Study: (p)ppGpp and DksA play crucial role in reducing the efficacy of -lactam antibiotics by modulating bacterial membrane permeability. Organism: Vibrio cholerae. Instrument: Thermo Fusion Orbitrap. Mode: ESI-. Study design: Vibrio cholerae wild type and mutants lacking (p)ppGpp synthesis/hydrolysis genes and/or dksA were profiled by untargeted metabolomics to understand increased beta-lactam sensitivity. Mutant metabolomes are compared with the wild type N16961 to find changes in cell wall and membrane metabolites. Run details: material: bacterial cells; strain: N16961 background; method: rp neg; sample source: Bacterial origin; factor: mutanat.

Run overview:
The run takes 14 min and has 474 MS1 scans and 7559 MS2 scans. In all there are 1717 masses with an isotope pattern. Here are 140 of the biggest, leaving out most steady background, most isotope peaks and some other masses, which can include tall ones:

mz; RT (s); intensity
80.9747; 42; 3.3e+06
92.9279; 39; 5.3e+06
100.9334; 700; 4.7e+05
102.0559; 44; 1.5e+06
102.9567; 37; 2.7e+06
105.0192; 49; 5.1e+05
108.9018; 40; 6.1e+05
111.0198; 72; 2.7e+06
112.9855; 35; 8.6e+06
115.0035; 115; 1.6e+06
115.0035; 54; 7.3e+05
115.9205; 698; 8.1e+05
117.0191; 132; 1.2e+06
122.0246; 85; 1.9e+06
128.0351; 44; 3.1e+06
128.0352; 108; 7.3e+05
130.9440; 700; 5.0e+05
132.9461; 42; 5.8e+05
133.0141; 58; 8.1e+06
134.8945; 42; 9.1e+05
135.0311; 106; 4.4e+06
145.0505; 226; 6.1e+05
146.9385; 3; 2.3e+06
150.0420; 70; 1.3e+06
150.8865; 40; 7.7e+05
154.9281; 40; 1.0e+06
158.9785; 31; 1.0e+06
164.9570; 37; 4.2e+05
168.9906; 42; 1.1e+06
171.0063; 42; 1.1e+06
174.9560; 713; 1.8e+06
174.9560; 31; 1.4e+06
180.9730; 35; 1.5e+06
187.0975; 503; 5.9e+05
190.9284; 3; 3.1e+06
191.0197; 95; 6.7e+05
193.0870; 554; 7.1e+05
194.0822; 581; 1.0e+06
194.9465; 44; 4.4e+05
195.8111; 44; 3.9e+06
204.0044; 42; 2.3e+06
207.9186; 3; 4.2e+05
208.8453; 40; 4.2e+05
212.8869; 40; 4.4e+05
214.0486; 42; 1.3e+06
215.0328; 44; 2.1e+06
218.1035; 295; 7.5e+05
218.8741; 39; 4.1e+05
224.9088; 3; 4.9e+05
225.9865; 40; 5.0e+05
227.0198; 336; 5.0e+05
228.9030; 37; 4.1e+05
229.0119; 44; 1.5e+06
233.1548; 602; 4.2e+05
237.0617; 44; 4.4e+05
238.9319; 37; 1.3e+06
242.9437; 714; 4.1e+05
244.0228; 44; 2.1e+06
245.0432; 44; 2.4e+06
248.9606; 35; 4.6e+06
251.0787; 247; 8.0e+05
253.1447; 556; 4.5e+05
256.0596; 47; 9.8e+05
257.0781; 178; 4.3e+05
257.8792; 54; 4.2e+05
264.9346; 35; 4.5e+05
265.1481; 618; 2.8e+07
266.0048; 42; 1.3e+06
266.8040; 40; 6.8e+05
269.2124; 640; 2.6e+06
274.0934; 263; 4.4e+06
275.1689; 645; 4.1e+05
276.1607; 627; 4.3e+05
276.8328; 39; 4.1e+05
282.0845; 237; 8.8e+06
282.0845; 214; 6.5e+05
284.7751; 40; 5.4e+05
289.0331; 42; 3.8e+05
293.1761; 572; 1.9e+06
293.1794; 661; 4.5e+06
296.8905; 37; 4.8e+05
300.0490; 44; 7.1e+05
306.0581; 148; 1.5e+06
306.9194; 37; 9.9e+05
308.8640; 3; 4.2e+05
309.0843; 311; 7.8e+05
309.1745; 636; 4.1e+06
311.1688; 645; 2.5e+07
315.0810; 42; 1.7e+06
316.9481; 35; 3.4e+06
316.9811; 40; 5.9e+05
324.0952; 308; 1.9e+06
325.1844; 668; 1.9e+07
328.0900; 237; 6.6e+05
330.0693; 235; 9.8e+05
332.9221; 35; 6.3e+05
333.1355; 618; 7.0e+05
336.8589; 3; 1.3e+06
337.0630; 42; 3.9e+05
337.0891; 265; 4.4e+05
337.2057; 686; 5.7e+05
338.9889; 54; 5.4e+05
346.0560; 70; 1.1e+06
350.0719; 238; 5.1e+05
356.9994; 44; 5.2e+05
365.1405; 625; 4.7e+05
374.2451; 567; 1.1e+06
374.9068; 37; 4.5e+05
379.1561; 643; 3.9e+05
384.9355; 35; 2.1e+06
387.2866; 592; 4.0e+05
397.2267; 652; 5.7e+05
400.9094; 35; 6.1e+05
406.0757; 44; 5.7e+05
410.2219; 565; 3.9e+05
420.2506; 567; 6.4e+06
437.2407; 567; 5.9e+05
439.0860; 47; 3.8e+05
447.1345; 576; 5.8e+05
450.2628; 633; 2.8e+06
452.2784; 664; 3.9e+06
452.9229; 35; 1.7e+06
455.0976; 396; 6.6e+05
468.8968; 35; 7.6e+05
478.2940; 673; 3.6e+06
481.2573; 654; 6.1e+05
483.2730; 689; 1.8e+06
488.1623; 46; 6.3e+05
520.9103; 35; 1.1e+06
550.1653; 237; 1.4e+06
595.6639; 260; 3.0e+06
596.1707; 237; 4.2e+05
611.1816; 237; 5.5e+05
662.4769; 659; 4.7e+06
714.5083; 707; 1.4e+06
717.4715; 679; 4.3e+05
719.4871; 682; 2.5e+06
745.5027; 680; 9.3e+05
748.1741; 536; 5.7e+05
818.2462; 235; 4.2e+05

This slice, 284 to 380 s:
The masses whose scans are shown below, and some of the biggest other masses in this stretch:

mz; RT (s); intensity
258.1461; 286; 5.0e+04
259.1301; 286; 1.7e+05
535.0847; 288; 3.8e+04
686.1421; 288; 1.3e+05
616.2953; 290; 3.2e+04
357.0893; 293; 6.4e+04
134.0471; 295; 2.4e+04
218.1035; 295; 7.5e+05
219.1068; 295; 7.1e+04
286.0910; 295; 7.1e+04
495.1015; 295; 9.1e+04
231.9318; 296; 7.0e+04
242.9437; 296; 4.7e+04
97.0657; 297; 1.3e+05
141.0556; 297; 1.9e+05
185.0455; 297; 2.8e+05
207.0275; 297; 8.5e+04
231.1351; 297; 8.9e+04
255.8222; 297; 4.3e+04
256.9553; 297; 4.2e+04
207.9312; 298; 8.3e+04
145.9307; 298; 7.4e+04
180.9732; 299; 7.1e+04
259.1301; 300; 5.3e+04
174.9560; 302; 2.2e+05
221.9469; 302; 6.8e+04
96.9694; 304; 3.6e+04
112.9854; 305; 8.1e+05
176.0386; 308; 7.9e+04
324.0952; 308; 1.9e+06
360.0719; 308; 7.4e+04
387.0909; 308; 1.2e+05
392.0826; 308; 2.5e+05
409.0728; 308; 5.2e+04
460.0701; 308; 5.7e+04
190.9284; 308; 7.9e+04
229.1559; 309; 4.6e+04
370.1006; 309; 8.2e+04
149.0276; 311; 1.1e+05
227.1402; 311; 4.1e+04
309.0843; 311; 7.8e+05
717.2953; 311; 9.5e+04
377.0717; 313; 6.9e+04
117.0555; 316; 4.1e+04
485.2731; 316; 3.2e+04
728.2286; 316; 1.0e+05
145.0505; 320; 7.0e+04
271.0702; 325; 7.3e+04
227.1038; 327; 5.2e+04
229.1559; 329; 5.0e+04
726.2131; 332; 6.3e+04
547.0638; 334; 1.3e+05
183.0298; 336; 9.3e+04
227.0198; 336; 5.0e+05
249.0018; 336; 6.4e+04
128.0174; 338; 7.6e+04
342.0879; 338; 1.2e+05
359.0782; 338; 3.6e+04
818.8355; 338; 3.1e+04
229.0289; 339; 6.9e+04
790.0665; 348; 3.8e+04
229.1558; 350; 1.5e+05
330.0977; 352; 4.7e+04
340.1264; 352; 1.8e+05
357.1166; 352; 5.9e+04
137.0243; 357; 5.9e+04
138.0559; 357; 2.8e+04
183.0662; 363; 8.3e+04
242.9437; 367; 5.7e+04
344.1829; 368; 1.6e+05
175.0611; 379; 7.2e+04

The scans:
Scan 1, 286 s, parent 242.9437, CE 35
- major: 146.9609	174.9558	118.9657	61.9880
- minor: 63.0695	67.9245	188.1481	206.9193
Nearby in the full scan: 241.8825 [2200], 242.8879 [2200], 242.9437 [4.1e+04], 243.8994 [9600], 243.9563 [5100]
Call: Reads as inorganic or metal-containing ion. A better scan would help confirm this. Estimated probability 0.78.

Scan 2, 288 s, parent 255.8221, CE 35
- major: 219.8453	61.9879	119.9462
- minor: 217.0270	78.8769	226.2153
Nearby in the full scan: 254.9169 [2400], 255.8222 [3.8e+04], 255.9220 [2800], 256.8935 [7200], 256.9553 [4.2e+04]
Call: Reads as inorganic or metal-containing ion. A better scan would help confirm this. Estimated probability 0.78.

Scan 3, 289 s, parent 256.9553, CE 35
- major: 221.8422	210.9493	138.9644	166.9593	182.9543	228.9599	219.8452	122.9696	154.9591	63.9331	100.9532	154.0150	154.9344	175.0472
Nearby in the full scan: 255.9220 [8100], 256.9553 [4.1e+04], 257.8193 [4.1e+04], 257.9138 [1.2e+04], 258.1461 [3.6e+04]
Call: Reads as inorganic or metal-containing ion. Estimated probability 0.80.

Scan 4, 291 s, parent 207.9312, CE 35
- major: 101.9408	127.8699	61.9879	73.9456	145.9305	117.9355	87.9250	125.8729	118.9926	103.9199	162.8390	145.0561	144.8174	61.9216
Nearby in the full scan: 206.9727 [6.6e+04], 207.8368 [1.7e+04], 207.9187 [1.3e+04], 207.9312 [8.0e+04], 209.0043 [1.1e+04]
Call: Reads as inorganic or metal-containing ion. Estimated probability 0.80.

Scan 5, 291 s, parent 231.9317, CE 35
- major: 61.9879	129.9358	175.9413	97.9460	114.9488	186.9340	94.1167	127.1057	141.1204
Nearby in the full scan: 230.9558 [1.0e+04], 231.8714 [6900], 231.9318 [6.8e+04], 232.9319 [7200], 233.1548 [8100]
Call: Reads as inorganic or metal-containing ion. Estimated probability 0.80.

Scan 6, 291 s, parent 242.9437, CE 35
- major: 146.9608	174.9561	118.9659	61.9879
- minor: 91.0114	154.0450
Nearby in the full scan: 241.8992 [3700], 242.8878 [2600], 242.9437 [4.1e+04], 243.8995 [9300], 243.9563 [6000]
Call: Reads as inorganic or metal-containing ion. A better scan would help confirm this. Estimated probability 0.78.

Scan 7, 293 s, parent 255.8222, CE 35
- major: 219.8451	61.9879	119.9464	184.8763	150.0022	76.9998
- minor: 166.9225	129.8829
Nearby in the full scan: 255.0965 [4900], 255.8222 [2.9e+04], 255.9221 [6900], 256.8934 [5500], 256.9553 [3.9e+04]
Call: Reads as inorganic or metal-containing ion. A better scan would help confirm this. Estimated probability 0.78.

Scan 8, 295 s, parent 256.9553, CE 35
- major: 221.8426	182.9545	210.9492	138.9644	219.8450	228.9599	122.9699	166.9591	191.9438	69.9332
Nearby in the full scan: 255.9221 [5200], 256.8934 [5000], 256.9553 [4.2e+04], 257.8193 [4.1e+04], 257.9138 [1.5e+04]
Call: Reads as inorganic or metal-containing ion. Estimated probability 0.80.

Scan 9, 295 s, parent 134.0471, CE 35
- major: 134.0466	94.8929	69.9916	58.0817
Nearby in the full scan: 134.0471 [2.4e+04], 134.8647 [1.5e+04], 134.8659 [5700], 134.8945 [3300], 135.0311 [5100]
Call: Ion formula probably C5H4N5-. A better scan would help confirm this.

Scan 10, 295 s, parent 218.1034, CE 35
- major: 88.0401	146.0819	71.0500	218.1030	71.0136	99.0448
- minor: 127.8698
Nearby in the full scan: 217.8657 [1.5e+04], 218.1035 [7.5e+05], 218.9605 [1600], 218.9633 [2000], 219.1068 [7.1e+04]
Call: Level 2: pantothenic acid | C9H17NO5 | [M-H]- | C(O)(C(=O)NCCC(=O)O)C(C)(C)CO.
Peak formulas, by exact mass:
- 218.1030 C9H16NO5- precursor
- 146.0819 C6H12NO3- (loss of C3H4O2)
- 99.0448 C5H7O2-
- 88.0401 C3H6NO2-
- 71.0500 C4H7O-
- 71.0136 C3H3O2-

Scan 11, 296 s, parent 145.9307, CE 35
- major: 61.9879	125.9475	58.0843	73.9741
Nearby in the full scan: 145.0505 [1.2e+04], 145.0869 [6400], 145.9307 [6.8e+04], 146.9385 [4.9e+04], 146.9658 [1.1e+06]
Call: Reads as inorganic or metal-containing ion. A better scan would help confirm this. Estimated probability 0.78.

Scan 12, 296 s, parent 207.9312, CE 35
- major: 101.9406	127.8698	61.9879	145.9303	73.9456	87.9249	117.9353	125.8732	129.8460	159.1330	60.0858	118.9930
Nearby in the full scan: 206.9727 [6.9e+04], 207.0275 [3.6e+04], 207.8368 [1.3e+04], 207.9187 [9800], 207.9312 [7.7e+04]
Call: Reads as inorganic or metal-containing ion. Estimated probability 0.80.

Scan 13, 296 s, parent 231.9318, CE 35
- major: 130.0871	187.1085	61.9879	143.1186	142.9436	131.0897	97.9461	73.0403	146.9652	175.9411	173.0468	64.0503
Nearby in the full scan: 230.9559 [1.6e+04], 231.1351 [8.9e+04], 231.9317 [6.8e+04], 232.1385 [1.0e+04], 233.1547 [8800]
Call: Reads as inorganic or metal-containing ion. A better scan would help confirm this. Estimated probability 0.78.

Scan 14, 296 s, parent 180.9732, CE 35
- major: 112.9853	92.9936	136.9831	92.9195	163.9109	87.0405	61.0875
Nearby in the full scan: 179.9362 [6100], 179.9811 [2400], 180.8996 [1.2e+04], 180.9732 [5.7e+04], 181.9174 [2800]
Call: [M-H+HCOONa]- of C2HF3O2, probably Trifluoroacetic acid, O=C(O)C(F)(F)F. This ion alone may not settle the call. Estimated probability 0.73.
Peak formulas, by exact mass:
- 136.9831 C2HF3NaO2- (loss of CO2)
- 112.9853 C2F3O2- (loss of CHNaO2)

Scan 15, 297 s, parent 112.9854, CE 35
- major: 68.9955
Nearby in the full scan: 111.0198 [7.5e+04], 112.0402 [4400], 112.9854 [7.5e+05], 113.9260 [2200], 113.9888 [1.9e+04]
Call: [M-H]- of C2HF3O2, probably Trifluoroacetic acid, O=C(O)C(F)(F)F. Estimated probability 0.76. Class: Carboxylic acids and derivatives. A better scan would help confirm this.
Peak formulas, by exact mass:
- 68.9955 CF3- (loss of CO2)
Structure candidates for C2HF3O2 [M-H]-, most likely first:
- Trifluoroacetic acid, O=C(O)C(F)(F)F, p=0.76
- none of these, p=0.24

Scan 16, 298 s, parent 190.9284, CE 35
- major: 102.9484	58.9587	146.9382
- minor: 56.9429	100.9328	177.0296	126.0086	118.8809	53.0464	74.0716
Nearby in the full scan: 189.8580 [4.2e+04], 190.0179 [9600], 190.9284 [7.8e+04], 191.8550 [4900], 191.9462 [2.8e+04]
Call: Reads as inorganic or metal-containing ion. Estimated probability 0.80.

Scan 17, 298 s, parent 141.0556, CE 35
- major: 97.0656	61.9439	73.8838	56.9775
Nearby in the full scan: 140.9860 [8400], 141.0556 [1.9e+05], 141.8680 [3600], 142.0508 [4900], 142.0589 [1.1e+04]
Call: Ion formula probably C7H9O3-. Much of the strong signal is not assigned to this ion.

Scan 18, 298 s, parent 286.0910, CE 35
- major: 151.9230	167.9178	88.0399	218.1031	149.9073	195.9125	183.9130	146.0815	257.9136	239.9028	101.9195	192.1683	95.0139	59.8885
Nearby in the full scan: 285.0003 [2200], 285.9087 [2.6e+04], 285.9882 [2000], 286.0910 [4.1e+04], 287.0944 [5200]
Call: Comes out with scan 10, and the two masses fit one molecule, C9H17NO5, as [M-H]- there and [M-H+HCOONa]- here. That would make the ion C10H17NNaO7-.

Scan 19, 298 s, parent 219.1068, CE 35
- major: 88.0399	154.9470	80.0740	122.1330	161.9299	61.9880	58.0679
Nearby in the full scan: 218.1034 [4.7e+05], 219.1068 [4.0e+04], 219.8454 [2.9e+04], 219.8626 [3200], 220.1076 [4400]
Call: Ion formula probably C9H16NO5-. The selected precursor is its M+1 isotope peak.

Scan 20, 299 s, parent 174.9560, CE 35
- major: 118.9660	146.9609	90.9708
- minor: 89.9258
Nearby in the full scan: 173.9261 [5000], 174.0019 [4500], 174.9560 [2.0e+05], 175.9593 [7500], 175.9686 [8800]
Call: Probably not a sample metabolite as such: calcium adduct ion, CaC3H3O6-. Estimated probability 0.89.

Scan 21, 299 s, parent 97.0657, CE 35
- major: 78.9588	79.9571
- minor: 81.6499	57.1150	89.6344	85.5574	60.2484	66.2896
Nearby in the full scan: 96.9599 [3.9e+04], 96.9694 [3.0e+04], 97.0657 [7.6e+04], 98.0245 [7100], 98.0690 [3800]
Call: Appears at about the same time as scan 17, whose fragments include this mass, so it may be a piece formed before the scan. Going by this scan only: Ion formula probably C6H9O-. Possibly formed in the source. Much of the strong signal is not assigned to this ion.

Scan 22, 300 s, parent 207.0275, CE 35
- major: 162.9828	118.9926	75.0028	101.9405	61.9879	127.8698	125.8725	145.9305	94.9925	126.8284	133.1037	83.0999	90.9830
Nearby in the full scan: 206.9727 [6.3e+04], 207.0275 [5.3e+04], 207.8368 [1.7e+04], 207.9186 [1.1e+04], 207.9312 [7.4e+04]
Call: Ion formula C8H8NaO5-; adduct and structure open. This ion alone may not settle the call. Much of the strong signal is not assigned to this ion. The spectrum may be mixed.

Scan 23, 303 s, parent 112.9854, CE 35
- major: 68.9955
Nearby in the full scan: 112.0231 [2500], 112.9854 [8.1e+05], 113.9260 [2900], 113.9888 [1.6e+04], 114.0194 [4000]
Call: [M-H]- of C2HF3O2, probably Trifluoroacetic acid, O=C(O)C(F)(F)F. Estimated probability 0.76. Class: Carboxylic acids and derivatives. A better scan would help confirm this.
Peak formulas, by exact mass:
- 68.9955 CF3- (loss of CO2)
Structure candidates for C2HF3O2 [M-H]-, most likely first:
- Trifluoroacetic acid, O=C(O)C(F)(F)F, p=0.76
- none of these, p=0.24

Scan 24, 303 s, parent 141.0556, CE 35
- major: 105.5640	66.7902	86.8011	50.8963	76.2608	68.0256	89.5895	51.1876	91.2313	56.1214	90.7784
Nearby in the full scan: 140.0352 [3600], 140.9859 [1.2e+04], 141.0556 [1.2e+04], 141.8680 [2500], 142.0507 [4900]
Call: Ion formula probably C7H9O3-. A better scan would help confirm this. Much of the strong signal is not assigned to this ion. The spectrum may be mixed.

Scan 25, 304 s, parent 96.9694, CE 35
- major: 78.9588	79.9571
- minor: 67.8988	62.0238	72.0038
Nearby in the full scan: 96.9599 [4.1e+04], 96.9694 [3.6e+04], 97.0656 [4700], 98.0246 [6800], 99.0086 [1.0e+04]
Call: Reads as inorganic or metal-containing ion. Estimated probability 0.65. The spectrum may be mixed.

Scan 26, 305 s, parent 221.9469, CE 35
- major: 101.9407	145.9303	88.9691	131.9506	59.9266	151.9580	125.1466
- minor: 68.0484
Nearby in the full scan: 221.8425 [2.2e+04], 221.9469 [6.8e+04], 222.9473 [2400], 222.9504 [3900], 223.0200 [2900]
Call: Reads as inorganic or metal-containing ion. Estimated probability 0.80.

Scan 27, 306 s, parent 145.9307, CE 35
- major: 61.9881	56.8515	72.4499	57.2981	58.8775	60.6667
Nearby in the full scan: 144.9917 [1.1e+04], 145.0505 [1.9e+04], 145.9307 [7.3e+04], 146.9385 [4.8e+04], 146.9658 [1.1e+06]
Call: Reads as inorganic or metal-containing ion. A better scan would help confirm this. Estimated probability 0.78.

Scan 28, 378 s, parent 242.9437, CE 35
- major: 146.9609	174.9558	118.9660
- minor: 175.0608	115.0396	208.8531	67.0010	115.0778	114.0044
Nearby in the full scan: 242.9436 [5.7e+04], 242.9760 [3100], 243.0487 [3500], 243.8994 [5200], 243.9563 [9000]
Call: Reads as inorganic or metal-containing ion. A better scan would help confirm this. Estimated probability 0.78.

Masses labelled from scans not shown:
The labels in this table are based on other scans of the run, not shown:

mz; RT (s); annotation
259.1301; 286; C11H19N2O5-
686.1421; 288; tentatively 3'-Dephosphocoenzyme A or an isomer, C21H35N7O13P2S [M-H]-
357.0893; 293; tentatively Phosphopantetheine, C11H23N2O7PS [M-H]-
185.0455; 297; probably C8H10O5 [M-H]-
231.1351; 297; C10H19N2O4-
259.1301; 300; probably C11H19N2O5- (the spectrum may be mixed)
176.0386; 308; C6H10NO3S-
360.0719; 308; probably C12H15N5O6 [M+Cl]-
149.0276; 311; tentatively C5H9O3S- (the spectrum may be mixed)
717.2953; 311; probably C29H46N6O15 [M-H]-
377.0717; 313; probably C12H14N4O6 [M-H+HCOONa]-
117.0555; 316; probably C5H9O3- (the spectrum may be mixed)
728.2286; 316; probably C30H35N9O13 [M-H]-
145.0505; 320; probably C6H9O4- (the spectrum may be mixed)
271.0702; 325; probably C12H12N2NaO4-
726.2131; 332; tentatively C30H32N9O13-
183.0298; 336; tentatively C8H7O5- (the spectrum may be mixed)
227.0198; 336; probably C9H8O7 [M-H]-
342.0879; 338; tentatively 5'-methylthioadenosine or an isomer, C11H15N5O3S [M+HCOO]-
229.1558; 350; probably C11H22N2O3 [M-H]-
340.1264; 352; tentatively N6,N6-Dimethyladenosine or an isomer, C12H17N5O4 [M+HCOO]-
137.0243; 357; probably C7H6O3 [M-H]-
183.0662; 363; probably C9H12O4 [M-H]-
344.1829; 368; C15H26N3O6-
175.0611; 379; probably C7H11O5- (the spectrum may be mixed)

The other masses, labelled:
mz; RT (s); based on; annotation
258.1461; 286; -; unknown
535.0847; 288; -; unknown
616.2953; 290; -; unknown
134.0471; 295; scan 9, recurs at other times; tentatively C5H4N5- (perhaps background, or a peak's tail)
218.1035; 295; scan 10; putatively pantothenic acid, C9H17NO5 [M-H]-
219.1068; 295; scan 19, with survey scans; probably an isotope peak of 218.1035
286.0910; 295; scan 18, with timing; probably [M-H+HCOONa]- of the molecule that gives 218.1035 (putatively pantothenic acid)
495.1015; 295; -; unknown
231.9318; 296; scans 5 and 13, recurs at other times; probably an inorganic or metal-containing ion (perhaps background, or a peak's tail)
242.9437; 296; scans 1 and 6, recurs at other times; probably an inorganic or metal-containing ion (perhaps background, or a peak's tail)
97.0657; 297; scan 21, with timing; C6H9O-, probably an in-source fragment of the molecule that gives 141.0556 (tentatively C7H9O3-)
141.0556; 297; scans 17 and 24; tentatively C7H9O3- (the spectrum may be mixed)
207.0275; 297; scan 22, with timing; probably [M+Na-2H]- of the molecule that gives 185.0455 (C8H10O5)
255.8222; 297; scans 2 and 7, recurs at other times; probably an inorganic or metal-containing ion (perhaps background, or a peak's tail)
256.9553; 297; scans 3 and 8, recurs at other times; probably an inorganic or metal-containing ion (perhaps background, or a peak's tail)
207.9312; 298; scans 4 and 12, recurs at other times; probably an inorganic or metal-containing ion (perhaps background, or a peak's tail)
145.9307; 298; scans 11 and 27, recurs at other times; probably an inorganic or metal-containing ion (perhaps background, or a peak's tail)
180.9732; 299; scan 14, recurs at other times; likely Trifluoroacetic acid, C2HF3O2 [M-H+HCOONa]-, usually a lab contaminant (perhaps background, or a peak's tail)
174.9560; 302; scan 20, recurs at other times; probably a calcium adduct ion (perhaps background, or a peak's tail)
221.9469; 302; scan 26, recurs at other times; probably an inorganic or metal-containing ion (perhaps background, or a peak's tail)
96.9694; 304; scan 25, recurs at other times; probably an inorganic or metal-containing ion (perhaps background, or a peak's tail)
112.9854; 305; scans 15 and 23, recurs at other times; likely Trifluoroacetic acid, C2HF3O2 [M-H]-, usually a lab contaminant (perhaps background, or a peak's tail)
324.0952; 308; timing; probably [M-H]- of the molecule that gives 360.0719 (C12H15N5O6)
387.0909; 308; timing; probably [M+NO3]- of the molecule that gives 360.0719 (C12H15N5O6)
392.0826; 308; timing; probably [M-H+HCOONa]- of the molecule that gives 360.0719 (C12H15N5O6)
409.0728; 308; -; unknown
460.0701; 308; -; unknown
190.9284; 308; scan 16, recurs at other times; probably an inorganic or metal-containing ion (perhaps background, or a peak's tail)
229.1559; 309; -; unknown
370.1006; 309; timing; probably [M+HCOO]- of the molecule that gives 360.0719 (C12H15N5O6)
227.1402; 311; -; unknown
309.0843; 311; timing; probably [M-H]- of the molecule that gives 377.0717 (C12H14N4O6)
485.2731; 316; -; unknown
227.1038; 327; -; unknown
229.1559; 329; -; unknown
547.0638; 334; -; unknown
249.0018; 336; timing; probably [M+Na-2H]- of the molecule that gives 227.0198 (C9H8O7)
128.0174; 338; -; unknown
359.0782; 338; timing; probably [M+NO3]- of the molecule that gives 342.0879 (tentatively 5'-methylthioadenosine or an isomer)
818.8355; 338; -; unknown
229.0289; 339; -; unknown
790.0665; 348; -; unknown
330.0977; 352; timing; probably [M+Cl]- of the molecule that gives 340.1264 (tentatively N6,N6-Dimethyladenosine or an isomer)
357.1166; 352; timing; probably [M+NO3]- of the molecule that gives 340.1264 (tentatively N6,N6-Dimethyladenosine or an isomer)
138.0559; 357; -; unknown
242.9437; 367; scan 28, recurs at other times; probably an inorganic or metal-containing ion (perhaps background, or a peak's tail)

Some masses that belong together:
- At 295 s, 2 masses probably come from one molecule, putatively pantothenic acid (C9H17NO5): 218.1035 [M-H]- and 286.0910 [M-H+HCOONa]-.
- At 297 s, 2 masses probably come from one molecule, C8H10O5: 185.0455 [M-H]- and 207.0275 [M+Na-2H]-.
- At 308 s, 5 masses probably come from one molecule, C12H15N5O6: 360.0719 [M+Cl]-, 324.0952 [M-H]-, 370.1006 [M+HCOO]-, 387.0909 [M+NO3]- and 392.0826 [M-H+HCOONa]-.
- At 313 s, 2 masses probably come from one molecule, C12H14N4O6: 377.0717 [M-H+HCOONa]- and 309.0843 [M-H]-.
- At 336 s, 2 masses probably come from one molecule, C9H8O7: 227.0198 [M-H]- and 249.0018 [M+Na-2H]-.
- At 338 s, 2 masses probably come from one molecule, tentatively 5'-methylthioadenosine or an isomer (C11H15N5O3S): 342.0879 [M+HCOO]- and 359.0782 [M+NO3]-.
- At 352 s, 3 masses probably come from one molecule, tentatively N6,N6-Dimethyladenosine or an isomer (C12H17N5O4): 340.1264 [M+HCOO]-, 330.0977 [M+Cl]- and 357.1166 [M+NO3]-.